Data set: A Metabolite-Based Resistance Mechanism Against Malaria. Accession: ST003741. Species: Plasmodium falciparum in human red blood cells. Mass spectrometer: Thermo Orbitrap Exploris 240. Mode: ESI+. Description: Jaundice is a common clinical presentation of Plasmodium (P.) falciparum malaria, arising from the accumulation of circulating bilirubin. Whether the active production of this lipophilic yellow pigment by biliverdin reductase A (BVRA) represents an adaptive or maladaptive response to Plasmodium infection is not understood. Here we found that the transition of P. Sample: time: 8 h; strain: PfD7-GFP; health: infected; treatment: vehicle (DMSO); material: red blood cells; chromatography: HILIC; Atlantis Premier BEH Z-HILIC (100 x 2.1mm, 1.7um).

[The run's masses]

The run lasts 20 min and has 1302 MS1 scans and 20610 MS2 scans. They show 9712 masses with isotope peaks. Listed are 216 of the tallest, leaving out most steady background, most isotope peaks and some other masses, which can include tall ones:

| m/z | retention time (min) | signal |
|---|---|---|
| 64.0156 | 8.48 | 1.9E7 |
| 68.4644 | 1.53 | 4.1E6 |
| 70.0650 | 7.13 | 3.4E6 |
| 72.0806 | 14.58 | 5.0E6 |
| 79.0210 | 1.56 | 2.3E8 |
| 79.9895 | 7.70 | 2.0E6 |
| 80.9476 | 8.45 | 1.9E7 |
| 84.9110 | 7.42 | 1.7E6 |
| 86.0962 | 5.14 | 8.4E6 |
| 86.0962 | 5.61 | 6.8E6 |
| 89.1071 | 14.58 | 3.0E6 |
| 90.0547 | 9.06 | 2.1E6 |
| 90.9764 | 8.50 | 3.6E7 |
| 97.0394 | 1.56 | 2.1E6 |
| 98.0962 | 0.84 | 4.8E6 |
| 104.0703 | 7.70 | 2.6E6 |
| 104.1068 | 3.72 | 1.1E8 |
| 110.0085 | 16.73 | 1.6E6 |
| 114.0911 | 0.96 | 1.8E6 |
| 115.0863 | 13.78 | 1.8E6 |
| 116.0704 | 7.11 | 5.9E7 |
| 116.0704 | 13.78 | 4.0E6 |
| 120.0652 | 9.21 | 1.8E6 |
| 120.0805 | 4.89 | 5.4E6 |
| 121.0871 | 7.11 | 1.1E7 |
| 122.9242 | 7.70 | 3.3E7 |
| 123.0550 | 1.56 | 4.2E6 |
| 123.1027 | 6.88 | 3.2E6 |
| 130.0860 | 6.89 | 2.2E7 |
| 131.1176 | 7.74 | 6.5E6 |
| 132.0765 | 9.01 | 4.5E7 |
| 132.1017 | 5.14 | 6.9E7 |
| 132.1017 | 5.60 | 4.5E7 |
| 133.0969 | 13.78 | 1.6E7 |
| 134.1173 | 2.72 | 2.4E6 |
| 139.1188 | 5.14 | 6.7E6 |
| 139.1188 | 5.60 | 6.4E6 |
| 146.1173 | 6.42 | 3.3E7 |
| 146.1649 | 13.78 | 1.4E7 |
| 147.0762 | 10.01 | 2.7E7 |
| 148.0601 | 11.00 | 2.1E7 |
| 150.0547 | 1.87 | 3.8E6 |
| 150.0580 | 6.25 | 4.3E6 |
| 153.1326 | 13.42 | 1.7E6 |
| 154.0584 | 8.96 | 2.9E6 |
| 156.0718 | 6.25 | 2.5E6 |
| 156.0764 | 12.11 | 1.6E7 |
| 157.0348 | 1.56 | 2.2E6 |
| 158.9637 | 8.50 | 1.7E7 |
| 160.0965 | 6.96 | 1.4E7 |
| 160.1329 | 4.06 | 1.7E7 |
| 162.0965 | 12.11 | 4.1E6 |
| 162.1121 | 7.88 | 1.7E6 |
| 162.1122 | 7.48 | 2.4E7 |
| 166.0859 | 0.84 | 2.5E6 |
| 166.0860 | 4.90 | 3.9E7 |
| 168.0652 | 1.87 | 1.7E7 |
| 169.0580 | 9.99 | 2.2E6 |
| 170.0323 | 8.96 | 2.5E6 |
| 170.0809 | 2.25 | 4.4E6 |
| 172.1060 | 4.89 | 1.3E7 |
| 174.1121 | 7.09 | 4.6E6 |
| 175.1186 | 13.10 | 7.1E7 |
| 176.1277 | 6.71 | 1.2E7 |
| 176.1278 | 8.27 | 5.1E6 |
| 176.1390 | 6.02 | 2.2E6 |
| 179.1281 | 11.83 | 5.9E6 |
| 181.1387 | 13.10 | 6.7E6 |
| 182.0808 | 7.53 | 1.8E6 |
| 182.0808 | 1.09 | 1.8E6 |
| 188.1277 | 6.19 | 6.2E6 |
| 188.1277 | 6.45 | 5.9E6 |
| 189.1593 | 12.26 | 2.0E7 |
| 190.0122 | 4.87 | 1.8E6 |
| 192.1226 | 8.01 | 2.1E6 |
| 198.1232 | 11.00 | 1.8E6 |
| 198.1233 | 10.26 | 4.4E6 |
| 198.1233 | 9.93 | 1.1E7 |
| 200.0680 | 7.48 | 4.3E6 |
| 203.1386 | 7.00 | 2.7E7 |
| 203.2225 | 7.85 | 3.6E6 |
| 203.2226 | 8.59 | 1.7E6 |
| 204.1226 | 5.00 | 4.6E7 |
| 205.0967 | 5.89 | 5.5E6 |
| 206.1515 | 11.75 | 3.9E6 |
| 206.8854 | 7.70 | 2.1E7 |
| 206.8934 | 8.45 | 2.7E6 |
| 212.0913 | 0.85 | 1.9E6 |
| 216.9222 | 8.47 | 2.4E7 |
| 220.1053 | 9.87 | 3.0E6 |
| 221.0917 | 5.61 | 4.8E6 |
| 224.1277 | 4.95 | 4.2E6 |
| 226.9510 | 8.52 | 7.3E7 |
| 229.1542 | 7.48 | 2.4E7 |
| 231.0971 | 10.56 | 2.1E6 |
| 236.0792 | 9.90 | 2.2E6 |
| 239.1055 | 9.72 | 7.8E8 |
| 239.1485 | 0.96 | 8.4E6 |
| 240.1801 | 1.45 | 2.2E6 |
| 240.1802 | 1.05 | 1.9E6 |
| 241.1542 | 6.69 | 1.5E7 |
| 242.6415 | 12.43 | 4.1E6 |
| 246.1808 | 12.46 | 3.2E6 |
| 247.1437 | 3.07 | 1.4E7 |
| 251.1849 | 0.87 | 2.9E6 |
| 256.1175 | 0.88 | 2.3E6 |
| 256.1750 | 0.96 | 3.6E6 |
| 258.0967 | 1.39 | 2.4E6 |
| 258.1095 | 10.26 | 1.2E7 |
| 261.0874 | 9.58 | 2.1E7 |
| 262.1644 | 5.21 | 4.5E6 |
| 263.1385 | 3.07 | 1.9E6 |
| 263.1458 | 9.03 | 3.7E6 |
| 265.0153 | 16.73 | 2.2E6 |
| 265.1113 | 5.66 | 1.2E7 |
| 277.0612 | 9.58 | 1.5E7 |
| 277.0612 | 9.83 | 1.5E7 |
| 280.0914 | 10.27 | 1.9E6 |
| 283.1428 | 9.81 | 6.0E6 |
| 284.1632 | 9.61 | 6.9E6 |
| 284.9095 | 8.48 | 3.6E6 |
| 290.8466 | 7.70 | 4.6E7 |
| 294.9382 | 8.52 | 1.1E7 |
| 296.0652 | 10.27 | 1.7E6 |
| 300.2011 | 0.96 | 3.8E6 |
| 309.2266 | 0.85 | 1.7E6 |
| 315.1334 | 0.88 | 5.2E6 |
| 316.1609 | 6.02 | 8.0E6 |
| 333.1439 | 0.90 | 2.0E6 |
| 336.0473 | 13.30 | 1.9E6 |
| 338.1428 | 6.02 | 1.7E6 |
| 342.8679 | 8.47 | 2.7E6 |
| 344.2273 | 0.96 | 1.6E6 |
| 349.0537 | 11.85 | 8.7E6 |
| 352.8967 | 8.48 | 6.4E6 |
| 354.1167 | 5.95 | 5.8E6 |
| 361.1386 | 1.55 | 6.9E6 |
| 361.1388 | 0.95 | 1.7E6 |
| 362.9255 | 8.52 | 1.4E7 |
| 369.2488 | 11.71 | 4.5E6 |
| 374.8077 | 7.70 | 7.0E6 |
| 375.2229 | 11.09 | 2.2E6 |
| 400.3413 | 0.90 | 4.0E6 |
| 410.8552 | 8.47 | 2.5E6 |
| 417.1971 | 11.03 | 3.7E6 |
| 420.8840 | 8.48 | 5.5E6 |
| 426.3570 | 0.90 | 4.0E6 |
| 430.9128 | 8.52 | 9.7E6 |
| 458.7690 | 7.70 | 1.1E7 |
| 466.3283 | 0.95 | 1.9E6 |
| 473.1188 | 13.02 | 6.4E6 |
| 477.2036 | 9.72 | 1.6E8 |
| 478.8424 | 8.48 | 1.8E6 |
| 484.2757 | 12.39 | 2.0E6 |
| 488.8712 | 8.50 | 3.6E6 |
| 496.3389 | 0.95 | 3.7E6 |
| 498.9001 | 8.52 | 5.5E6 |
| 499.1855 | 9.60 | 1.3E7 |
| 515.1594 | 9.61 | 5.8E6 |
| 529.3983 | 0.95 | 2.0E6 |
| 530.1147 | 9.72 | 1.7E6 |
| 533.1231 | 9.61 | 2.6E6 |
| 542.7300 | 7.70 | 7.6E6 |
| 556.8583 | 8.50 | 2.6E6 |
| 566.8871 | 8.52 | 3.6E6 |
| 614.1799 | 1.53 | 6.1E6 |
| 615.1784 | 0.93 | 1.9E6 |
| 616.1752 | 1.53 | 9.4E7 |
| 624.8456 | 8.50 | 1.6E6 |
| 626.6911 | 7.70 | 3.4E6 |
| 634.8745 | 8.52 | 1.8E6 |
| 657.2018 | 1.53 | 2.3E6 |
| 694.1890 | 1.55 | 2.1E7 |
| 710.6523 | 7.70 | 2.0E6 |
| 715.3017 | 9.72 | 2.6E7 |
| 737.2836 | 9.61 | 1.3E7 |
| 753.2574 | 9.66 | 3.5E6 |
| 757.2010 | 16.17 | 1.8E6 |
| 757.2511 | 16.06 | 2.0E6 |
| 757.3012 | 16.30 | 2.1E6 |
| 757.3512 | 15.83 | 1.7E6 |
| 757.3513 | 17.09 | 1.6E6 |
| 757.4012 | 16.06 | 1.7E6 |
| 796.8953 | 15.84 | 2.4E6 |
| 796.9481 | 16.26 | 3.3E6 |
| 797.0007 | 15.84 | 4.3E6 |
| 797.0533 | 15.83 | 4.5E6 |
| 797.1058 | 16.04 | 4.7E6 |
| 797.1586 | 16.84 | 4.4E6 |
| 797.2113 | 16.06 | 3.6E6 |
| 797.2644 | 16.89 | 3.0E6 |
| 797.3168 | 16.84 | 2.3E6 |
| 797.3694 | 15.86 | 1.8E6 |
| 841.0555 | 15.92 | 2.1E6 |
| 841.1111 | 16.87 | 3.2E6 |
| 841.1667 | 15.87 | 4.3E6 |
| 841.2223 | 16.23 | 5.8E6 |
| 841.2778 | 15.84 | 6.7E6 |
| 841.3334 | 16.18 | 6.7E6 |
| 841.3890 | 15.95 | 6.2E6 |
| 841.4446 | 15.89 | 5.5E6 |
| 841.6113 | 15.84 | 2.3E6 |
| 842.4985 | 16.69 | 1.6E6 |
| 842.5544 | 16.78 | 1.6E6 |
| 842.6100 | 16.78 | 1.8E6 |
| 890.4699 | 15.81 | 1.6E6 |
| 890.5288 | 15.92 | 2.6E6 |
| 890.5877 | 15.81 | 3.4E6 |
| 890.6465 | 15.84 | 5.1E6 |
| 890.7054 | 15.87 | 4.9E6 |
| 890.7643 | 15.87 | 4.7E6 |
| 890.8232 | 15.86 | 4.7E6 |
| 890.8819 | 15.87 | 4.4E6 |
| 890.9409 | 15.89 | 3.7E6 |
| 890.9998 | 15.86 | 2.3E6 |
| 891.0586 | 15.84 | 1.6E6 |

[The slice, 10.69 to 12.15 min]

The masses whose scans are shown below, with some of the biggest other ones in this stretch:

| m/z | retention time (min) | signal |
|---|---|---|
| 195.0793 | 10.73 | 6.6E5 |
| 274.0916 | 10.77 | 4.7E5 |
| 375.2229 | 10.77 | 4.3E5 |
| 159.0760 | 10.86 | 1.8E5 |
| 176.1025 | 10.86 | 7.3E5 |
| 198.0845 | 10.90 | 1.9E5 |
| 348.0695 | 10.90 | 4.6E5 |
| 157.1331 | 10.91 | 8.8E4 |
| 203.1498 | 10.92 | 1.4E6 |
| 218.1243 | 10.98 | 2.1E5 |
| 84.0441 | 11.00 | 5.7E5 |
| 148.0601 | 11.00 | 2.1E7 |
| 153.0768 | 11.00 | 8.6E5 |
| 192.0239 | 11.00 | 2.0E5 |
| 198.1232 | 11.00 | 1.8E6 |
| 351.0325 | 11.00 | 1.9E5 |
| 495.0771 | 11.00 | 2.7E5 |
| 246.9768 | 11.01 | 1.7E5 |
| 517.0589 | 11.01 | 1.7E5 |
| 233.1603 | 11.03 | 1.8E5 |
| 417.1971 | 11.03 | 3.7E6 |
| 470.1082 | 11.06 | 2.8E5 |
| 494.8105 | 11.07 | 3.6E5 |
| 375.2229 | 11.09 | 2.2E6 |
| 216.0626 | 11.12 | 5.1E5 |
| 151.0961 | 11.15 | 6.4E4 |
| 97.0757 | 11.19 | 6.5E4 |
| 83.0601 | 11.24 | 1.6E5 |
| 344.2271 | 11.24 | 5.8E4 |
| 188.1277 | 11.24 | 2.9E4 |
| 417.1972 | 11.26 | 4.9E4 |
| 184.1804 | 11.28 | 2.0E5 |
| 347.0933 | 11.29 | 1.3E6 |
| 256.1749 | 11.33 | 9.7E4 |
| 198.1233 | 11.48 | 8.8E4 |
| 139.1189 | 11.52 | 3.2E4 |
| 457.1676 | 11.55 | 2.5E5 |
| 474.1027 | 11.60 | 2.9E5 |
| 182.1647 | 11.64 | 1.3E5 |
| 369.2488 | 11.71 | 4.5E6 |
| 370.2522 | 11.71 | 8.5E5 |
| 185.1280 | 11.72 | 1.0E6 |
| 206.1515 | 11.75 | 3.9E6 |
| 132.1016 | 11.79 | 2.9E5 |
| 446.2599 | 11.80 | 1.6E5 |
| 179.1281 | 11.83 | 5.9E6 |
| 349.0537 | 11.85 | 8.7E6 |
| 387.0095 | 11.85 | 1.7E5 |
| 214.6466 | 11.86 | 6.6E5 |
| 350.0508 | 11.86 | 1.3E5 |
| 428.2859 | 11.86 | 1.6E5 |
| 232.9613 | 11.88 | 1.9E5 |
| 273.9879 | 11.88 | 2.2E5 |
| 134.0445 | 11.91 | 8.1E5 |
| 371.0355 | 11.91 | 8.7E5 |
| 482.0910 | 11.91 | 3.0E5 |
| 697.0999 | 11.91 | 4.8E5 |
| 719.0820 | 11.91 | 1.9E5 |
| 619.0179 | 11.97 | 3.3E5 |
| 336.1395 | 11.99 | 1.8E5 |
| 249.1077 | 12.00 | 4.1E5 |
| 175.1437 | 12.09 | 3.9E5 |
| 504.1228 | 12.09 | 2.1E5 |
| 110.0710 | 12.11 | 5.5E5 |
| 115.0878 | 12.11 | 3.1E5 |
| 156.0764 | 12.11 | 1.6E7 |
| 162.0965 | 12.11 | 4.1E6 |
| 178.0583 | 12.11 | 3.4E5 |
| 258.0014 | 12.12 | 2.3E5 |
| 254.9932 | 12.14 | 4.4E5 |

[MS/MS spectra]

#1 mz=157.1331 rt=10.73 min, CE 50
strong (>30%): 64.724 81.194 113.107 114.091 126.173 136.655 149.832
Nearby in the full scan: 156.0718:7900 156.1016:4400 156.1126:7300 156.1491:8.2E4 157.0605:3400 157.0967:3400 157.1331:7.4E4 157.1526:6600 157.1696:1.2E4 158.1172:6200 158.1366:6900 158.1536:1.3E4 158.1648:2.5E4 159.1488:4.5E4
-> Ion C8H17N2O+, likely [M+H]+ of C8H16N2O; structure open. Much of the strong signal is not assigned to this ion.

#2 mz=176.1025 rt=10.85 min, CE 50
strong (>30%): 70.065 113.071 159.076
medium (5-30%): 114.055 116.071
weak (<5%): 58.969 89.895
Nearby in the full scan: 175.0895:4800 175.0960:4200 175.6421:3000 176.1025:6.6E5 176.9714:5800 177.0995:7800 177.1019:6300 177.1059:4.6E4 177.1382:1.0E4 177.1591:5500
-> Neutral formula C6H13N3O3 ([M+H]+); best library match Citrulline, SMILES NC(=O)NCCCC(N)C(=O)O.
Annotated peaks: 70.065 = C4H8N+; 113.071 = C5H9N2O+; 114.055 = C5H8NO2+; 116.071 = C5H10NO2+; 159.076 = C6H11N2O3+

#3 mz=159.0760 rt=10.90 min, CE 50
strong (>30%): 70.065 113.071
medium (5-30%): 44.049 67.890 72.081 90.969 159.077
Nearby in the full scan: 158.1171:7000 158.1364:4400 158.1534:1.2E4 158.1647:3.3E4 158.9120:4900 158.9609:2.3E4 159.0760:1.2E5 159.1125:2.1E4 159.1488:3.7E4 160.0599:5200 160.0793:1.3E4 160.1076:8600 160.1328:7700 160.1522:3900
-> Appears at about the same time as scan 2, and the two masses fit one molecule, C6H13N3O3, as [M+H]+ there and [M+H-NH3]+ here. The ion is then C6H11N2O3+.
Annotated peaks: 44.049 = C2H6N+; 70.065 = C4H8N+; 72.081 = C4H10N+; 113.071 = C5H9N2O+; 159.077 = precursor

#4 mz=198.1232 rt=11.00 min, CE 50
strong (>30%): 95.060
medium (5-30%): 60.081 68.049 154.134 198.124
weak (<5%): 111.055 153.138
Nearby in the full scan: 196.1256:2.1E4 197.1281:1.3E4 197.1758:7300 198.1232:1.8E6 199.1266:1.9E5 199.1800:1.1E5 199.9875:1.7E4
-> Composition C9H16N3O2+; not identified further.
Annotated peaks: 60.081 = C3H10N+; 68.049 = C4H6N+; 95.060 = C5H7N2+; 154.134 = C8H16N3+; 198.124 = precursor

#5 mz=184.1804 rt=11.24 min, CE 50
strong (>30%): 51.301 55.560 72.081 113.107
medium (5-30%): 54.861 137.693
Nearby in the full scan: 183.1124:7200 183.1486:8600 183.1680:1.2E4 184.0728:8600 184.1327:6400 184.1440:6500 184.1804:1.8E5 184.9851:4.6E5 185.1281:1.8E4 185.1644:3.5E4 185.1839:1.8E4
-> Composition C10H22N3+; not identified further.
Annotated peaks: 72.081 = C4H10N+; 113.107 = C6H13N2+

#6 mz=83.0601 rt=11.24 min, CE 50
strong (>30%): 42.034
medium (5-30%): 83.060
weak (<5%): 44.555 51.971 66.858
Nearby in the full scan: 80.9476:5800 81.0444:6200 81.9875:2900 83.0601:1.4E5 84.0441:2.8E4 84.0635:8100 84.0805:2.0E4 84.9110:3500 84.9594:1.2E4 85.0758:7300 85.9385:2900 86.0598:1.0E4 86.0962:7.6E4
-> Composition C4H7N2+; not identified further. This scan alone may not settle the call.
Annotated peaks: 42.034 = C2H4N+; 83.060 = precursor

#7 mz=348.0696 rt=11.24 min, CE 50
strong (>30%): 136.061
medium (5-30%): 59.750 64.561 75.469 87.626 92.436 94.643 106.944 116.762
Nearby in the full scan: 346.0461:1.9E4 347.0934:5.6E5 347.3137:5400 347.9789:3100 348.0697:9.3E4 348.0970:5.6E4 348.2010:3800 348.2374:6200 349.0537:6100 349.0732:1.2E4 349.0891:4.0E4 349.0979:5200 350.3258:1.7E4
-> Tentatively adenosine 5'-monophosphate, Nc1ncnc2c1ncn2C1OC(COP(=O)(O)O)C(O)C1O or a related isomer (C10H14N5O7P, [M+H]+). This scan alone may not settle the call.
Annotated peaks: 136.061 = C5H6N5+
Possible structures for C10H14N5O7P [M+H]+ (probability): 0.47 adenosine 5'-monophosphate, Nc1ncnc2c1ncn2C1OC(COP(=O)(O)O)C(O)C1O; 0.05 2'-Deoxyguanosine 5'-monophosphate, Nc1nc(O)c2ncn(C3CC(O)C(COP(=O)(O)O)O3)c2n1; 0.03 2'-Adenylic acid, Nc1ncnc2c1ncn2C1OC(CO)C(O)C1OP(=O)(O)O; 0.45 none of these

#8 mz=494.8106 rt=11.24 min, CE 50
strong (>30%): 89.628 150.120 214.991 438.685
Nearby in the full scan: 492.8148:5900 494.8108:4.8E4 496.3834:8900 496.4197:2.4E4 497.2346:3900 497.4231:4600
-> Reads as inorganic or metal-containing ion. This scan alone may not settle the call.

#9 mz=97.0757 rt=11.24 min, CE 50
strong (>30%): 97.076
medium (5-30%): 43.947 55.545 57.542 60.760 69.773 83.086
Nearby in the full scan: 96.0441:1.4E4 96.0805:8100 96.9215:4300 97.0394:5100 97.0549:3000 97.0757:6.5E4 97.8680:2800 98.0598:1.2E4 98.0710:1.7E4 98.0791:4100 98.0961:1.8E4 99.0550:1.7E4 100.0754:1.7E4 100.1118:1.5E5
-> Composition C5H9N2+; not identified further. This scan alone may not settle the call.

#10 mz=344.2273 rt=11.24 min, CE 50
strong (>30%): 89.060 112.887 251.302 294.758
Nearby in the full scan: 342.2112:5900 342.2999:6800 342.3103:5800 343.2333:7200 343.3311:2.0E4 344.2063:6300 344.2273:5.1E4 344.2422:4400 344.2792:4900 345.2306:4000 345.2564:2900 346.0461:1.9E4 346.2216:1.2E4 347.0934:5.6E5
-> Tentatively heptaethylene glycol, OCCOCCOCCOCCOCCOCCOCCO (C14H30O8, [M+NH4]+). Much of the strong signal is not assigned to this ion.

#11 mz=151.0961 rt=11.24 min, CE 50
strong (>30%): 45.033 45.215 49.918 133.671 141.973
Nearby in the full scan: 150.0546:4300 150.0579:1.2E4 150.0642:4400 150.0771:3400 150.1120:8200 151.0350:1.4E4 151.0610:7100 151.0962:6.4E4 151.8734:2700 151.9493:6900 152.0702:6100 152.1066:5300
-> Ion C6H15O4+, likely [M+H]+ of C6H14O4; structure open. Much of the strong signal is not assigned to this ion.

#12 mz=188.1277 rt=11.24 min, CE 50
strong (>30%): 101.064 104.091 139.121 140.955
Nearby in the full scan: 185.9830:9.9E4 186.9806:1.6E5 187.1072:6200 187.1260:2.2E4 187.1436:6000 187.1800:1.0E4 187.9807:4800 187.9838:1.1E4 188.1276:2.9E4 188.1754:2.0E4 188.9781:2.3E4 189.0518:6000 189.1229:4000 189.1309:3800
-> Ion formula probably C9H18NO3+. Much of the strong signal is not assigned to this ion. The spectrum may be mixed.

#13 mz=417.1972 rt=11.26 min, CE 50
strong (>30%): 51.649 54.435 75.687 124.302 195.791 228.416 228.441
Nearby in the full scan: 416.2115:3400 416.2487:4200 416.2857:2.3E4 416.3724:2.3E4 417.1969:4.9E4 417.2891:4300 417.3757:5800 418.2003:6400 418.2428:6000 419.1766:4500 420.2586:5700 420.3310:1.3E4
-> Composition C17H29N4O8+; not identified further. This scan alone may not settle the call. Much of the strong signal is not assigned to this ion.

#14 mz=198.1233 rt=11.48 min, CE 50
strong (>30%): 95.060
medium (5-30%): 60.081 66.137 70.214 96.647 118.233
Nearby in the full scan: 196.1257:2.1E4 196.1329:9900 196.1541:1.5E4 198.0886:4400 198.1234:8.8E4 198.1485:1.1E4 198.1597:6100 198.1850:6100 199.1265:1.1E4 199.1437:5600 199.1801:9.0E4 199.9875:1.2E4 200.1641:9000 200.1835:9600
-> Ion C9H16N3O2+, likely [M+H]+ of C9H15N3O2; structure open.
Annotated peaks: 60.081 = C3H10N+; 95.060 = C5H7N2+

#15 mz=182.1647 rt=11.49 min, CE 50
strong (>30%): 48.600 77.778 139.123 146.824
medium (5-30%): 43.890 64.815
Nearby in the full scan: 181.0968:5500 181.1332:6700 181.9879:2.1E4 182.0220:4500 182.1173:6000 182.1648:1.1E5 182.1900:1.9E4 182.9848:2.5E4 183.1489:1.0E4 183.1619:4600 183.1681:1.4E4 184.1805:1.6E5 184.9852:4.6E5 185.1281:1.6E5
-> Composition C10H20N3+; not identified further. This scan alone may not settle the call. Much of the strong signal is not assigned to this ion.

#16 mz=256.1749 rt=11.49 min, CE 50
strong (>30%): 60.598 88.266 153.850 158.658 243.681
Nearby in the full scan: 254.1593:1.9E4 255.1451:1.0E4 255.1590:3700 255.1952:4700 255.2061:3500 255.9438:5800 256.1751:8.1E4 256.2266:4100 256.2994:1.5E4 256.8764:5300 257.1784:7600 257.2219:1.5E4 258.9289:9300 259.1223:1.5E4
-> Ion formula probably C10H26NO6+. This ion alone may not settle the call. Much of the strong signal is not assigned to this ion.

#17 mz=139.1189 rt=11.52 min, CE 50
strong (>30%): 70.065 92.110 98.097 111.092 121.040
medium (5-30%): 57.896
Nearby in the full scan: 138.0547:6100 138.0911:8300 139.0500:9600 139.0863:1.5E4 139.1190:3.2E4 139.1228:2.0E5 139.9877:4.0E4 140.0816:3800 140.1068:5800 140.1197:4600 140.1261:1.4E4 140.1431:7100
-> No confident formula. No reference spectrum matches. The spectrum may be mixed.

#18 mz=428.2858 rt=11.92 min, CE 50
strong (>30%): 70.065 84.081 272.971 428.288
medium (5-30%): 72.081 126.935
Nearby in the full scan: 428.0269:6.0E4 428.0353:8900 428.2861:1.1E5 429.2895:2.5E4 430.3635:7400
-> Low-mass fragments fit 84.081 C5H10N+, 72.081 C4H10N+, 70.065 C4H8N+. Often a marker: 84.081 (lysine or pipecolate immonium), 70.065 (proline immonium); isomers are possible. No confident formula. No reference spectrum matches.

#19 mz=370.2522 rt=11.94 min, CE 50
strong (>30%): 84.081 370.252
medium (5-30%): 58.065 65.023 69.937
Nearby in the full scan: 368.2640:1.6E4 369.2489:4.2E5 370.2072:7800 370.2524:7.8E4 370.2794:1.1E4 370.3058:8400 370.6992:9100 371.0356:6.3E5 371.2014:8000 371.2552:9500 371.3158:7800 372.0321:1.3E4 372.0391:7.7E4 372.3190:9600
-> Ion formula probably C18H33N4O4+. What was isolated is the M+1 isotope of that ion.

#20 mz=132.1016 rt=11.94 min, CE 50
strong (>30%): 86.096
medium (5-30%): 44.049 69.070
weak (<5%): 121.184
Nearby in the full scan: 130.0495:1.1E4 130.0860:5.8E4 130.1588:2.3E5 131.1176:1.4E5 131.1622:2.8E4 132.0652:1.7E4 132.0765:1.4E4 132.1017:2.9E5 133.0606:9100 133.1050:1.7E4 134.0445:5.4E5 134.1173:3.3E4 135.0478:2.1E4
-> Likely Leucine, CC(C)CC(N)C(=O)O or a close isomer (C6H13NO2, [M+H]+).
Annotated peaks: 44.049 = C2H6N+; 69.070 = C5H9+; 86.096 = C5H12N+

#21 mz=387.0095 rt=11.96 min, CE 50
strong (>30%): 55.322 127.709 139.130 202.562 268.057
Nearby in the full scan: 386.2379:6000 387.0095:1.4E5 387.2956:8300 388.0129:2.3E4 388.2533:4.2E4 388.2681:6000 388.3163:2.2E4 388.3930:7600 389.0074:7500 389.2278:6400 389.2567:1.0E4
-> Composition C10H13KN4O8P+; not identified further. This ion alone may not settle the call. Much of the strong signal is not assigned to this ion.

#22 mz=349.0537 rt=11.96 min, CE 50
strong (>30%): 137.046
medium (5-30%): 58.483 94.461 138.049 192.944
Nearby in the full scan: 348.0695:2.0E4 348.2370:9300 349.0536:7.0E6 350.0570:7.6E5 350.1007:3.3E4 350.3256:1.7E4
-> Comes out with scan 21, and the two masses fit one molecule, C10H13N4O8P, as [M+K]+ there and [M+H]+ here. Tentatively Inosine-5'-monophosphate, O=c1nc[nH]c2c1ncn2C1OC(COP(=O)(O)O)C(O)C1O or a related isomer (C10H13N4O8P, [M+H]+).
Annotated peaks: 137.046 = C5H5N4O+
Possible structures for C10H13N4O8P [M+H]+ (probability): 0.43 Inosine-5'-monophosphate, O=c1nc[nH]c2c1ncn2C1OC(COP(=O)(O)O)C(O)C1O; 0.04 Inosine 2'-phosphate, O=c1nc[nH]c2c1ncn2C1OC(CO)C(O)C1OP(=O)(O)O; 0.03 inosine 3'-monophosphate, O=P(O)(O)OC1C(CO)OC(n2cnc3c(O)ncnc32)C1O; 0.50 none of these

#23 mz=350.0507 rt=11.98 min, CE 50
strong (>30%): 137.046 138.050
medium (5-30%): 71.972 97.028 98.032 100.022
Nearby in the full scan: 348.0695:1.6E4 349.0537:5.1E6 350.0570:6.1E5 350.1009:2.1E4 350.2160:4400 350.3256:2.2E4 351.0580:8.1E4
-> Candidate ion formulas, none certain: C16H16NO4S2+ 0.87. If right, neutral C16H15NO4S2, [M+H]+. Under C16H16NO4S2+: fragment formulas: 100.022 C4H6NS+, 97.028 C5H5O2+. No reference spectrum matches. The spectrum may be mixed.

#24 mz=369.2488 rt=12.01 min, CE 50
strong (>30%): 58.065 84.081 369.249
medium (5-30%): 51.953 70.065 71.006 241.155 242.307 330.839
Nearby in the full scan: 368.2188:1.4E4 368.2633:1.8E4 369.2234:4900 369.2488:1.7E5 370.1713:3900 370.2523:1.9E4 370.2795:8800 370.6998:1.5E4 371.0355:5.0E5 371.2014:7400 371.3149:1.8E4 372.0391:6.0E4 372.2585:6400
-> Ion formula probably C18H33N4O4+. This scan alone may not settle the call.
Annotated peaks: 58.065 = C3H8N+; 70.065 = C4H8N+; 84.081 = C5H10N+; 241.155 = C12H21N2O3+; 369.249 = precursor

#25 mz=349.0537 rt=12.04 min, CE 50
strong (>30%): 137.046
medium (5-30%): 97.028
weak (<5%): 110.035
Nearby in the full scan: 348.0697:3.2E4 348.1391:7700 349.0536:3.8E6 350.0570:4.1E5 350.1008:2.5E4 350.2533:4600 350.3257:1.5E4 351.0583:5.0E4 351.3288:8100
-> Appears at about the same time as scan 21, and together they fit one molecule, C10H13N4O8P, as [M+K]+ there and [M+H]+ here. Likely Inosine-5'-monophosphate, O=c1nc[nH]c2c1ncn2C1OC(COP(=O)(O)O)C(O)C1O (C10H13N4O8P, [M+H]+). Likely class: Purine nucleotides.
Annotated peaks: 97.028 = C5H5O2+; 137.046 = C5H5N4O+
Possible structures for C10H13N4O8P [M+H]+ (probability): 0.88 Inosine-5'-monophosphate, O=c1nc[nH]c2c1ncn2C1OC(COP(=O)(O)O)C(O)C1O; 0.12 none of these

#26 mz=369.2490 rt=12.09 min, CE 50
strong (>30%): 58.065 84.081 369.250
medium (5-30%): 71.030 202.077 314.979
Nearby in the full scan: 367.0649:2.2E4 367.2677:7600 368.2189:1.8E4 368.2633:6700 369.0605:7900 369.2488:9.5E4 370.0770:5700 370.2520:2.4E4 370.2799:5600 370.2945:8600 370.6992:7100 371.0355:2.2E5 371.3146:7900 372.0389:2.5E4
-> Ion formula probably C18H33N4O4+. This scan alone may not settle the call.
Annotated peaks: 58.065 = C3H8N+; 84.081 = C5H10N+; 202.077 = C16H10+•; 369.250 = precursor

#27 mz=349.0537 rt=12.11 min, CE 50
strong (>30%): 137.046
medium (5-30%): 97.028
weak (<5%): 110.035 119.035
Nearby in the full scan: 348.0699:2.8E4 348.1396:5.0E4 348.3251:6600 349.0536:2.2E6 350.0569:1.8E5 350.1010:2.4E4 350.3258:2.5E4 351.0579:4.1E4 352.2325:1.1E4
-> Appears at about the same time as scan 21, and together they fit one molecule, C10H13N4O8P, as [M+K]+ there and [M+H]+ here. Likely Inosine-5'-monophosphate, O=c1nc[nH]c2c1ncn2C1OC(COP(=O)(O)O)C(O)C1O (C10H13N4O8P, [M+H]+). Likely class: Purine nucleotides.
Annotated peaks: 97.028 = C5H5O2+; 137.046 = C5H5N4O+
Possible structures for C10H13N4O8P [M+H]+ (probability): 0.88 Inosine-5'-monophosphate, O=c1nc[nH]c2c1ncn2C1OC(COP(=O)(O)O)C(O)C1O; 0.12 none of these

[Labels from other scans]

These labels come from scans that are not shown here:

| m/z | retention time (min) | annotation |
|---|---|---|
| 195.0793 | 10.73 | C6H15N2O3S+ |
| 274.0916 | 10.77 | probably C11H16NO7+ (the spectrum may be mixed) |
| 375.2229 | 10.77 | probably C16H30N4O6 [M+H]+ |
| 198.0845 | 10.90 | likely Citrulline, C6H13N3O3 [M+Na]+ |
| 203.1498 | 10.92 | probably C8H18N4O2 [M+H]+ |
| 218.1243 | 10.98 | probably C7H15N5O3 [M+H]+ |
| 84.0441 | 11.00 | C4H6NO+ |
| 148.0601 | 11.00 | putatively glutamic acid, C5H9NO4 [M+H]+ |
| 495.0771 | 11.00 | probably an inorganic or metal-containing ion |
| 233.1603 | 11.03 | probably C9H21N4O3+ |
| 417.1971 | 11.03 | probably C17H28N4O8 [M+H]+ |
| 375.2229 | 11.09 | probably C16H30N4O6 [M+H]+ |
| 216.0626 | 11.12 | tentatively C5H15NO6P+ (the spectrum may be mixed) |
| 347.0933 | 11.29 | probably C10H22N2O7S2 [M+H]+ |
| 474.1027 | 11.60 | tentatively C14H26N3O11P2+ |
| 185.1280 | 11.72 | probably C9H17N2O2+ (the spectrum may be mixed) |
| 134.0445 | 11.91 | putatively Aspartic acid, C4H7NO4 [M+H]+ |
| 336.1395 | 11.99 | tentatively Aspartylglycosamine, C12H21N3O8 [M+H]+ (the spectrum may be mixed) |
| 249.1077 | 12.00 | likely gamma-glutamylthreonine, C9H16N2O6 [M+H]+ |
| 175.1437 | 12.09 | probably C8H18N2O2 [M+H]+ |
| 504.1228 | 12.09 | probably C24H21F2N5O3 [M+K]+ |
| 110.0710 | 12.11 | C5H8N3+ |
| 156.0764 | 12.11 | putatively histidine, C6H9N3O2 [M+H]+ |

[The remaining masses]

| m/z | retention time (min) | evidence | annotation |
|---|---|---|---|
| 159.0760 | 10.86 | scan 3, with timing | probably [M+H-NH3]+ of the molecule that gives 176.1025 (putatively Citrulline) |
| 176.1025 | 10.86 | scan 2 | putatively Citrulline, C6H13N3O3 [M+H]+ |
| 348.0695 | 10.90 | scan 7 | tentatively adenosine 5'-monophosphate or an isomer, C10H14N5O7P [M+H]+ |
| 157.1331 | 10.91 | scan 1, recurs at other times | probably C8H16N2O [M+H]+ (the spectrum may be mixed) (perhaps background, or a peak's tail) |
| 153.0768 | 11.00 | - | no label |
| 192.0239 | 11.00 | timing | probably [M+2Na-H]+ of the molecule that gives 148.0601 (putatively glutamic acid) |
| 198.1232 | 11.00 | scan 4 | C9H16N3O2+ |
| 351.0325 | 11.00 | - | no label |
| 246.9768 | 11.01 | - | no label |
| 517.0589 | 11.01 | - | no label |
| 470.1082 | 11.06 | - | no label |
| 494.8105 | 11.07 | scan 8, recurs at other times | probably an inorganic or metal-containing ion (perhaps background, or a peak's tail) |
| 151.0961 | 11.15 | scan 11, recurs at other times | probably C6H14O4 [M+H]+ (the spectrum may be mixed) (perhaps background, or a peak's tail) |
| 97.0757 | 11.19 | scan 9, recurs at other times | probably C5H9N2+ (perhaps background, or a peak's tail) |
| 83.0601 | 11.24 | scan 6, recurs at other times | probably C4H7N2+ (perhaps background, or a peak's tail) |
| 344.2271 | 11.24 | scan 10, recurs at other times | tentatively heptaethylene glycol, C14H30O8 [M+NH4]+ (the spectrum may be mixed), usually a lab contaminant (perhaps background, or a peak's tail) |
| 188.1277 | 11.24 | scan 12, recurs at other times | tentatively C9H18NO3+ (the spectrum may be mixed) (perhaps background, or a peak's tail) |
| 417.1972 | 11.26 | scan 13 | probably C17H29N4O8+ (the spectrum may be mixed) |
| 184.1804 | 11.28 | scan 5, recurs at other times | C10H22N3+ (perhaps background, or a peak's tail) |
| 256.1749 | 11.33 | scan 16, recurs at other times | tentatively C10H26NO6+ (the spectrum may be mixed) (perhaps background, or a peak's tail) |
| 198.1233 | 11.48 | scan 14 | probably C9H15N3O2 [M+H]+ |
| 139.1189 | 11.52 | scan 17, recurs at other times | no label (perhaps background, or a peak's tail) |
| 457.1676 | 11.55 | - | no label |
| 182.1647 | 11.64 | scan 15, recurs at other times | probably C10H20N3+ (the spectrum may be mixed) (perhaps background, or a peak's tail) |
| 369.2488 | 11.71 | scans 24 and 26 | tentatively C18H33N4O4+ |
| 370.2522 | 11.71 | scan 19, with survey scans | probably an isotope peak of 369.2488 |
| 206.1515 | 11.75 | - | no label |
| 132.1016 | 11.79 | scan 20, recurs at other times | likely Leucine or an isomer, C6H13NO2 [M+H]+ (perhaps background, or a peak's tail) |
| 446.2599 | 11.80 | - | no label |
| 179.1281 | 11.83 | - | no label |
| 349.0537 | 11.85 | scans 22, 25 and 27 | likely Inosine-5'-monophosphate, C10H13N4O8P [M+H]+ |
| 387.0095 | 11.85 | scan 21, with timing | probably [M+K]+ of the molecule that gives 349.0537 (likely Inosine-5'-monophosphate) |
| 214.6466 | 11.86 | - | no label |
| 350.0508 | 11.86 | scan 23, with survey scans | probably an isotope peak of 349.0537 |
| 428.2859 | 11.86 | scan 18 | no label |
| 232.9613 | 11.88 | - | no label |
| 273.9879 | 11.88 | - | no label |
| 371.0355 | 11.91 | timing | probably [M+Na]+ of the molecule that gives 349.0537 (likely Inosine-5'-monophosphate) |
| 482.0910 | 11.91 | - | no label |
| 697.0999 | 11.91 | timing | probably [2M+H]+ of the molecule that gives 349.0537 (likely Inosine-5'-monophosphate) |
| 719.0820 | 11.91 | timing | probably [2M+Na]+ of the molecule that gives 349.0537 (likely Inosine-5'-monophosphate) |
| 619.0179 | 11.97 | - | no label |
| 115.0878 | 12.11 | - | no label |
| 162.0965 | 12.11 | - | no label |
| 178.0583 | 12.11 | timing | probably [M+Na]+ of the molecule that gives 156.0764 (putatively histidine) |
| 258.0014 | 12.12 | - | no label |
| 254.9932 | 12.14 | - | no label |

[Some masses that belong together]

- At 10.86 min, 2 masses probably come from one molecule, putatively Citrulline (C6H13N3O3): 176.1025 [M+H]+ and 159.0760 [M+H-NH3]+.
- At 11.00 min, 2 masses probably come from one molecule, putatively glutamic acid (C5H9NO4): 148.0601 [M+H]+ and 192.0239 [M+2Na-H]+.
- At 11.85 min, 5 masses probably come from one molecule, likely Inosine-5'-monophosphate (C10H13N4O8P): 349.0537 [M+H]+, 371.0355 [M+Na]+, 387.0095 [M+K]+, 697.0999 [2M+H]+ and 719.0820 [2M+Na]+.
- At 12.11 min, 2 masses probably come from one molecule, putatively histidine (C6H9N3O2): 156.0764 [M+H]+ and 178.0583 [M+Na]+.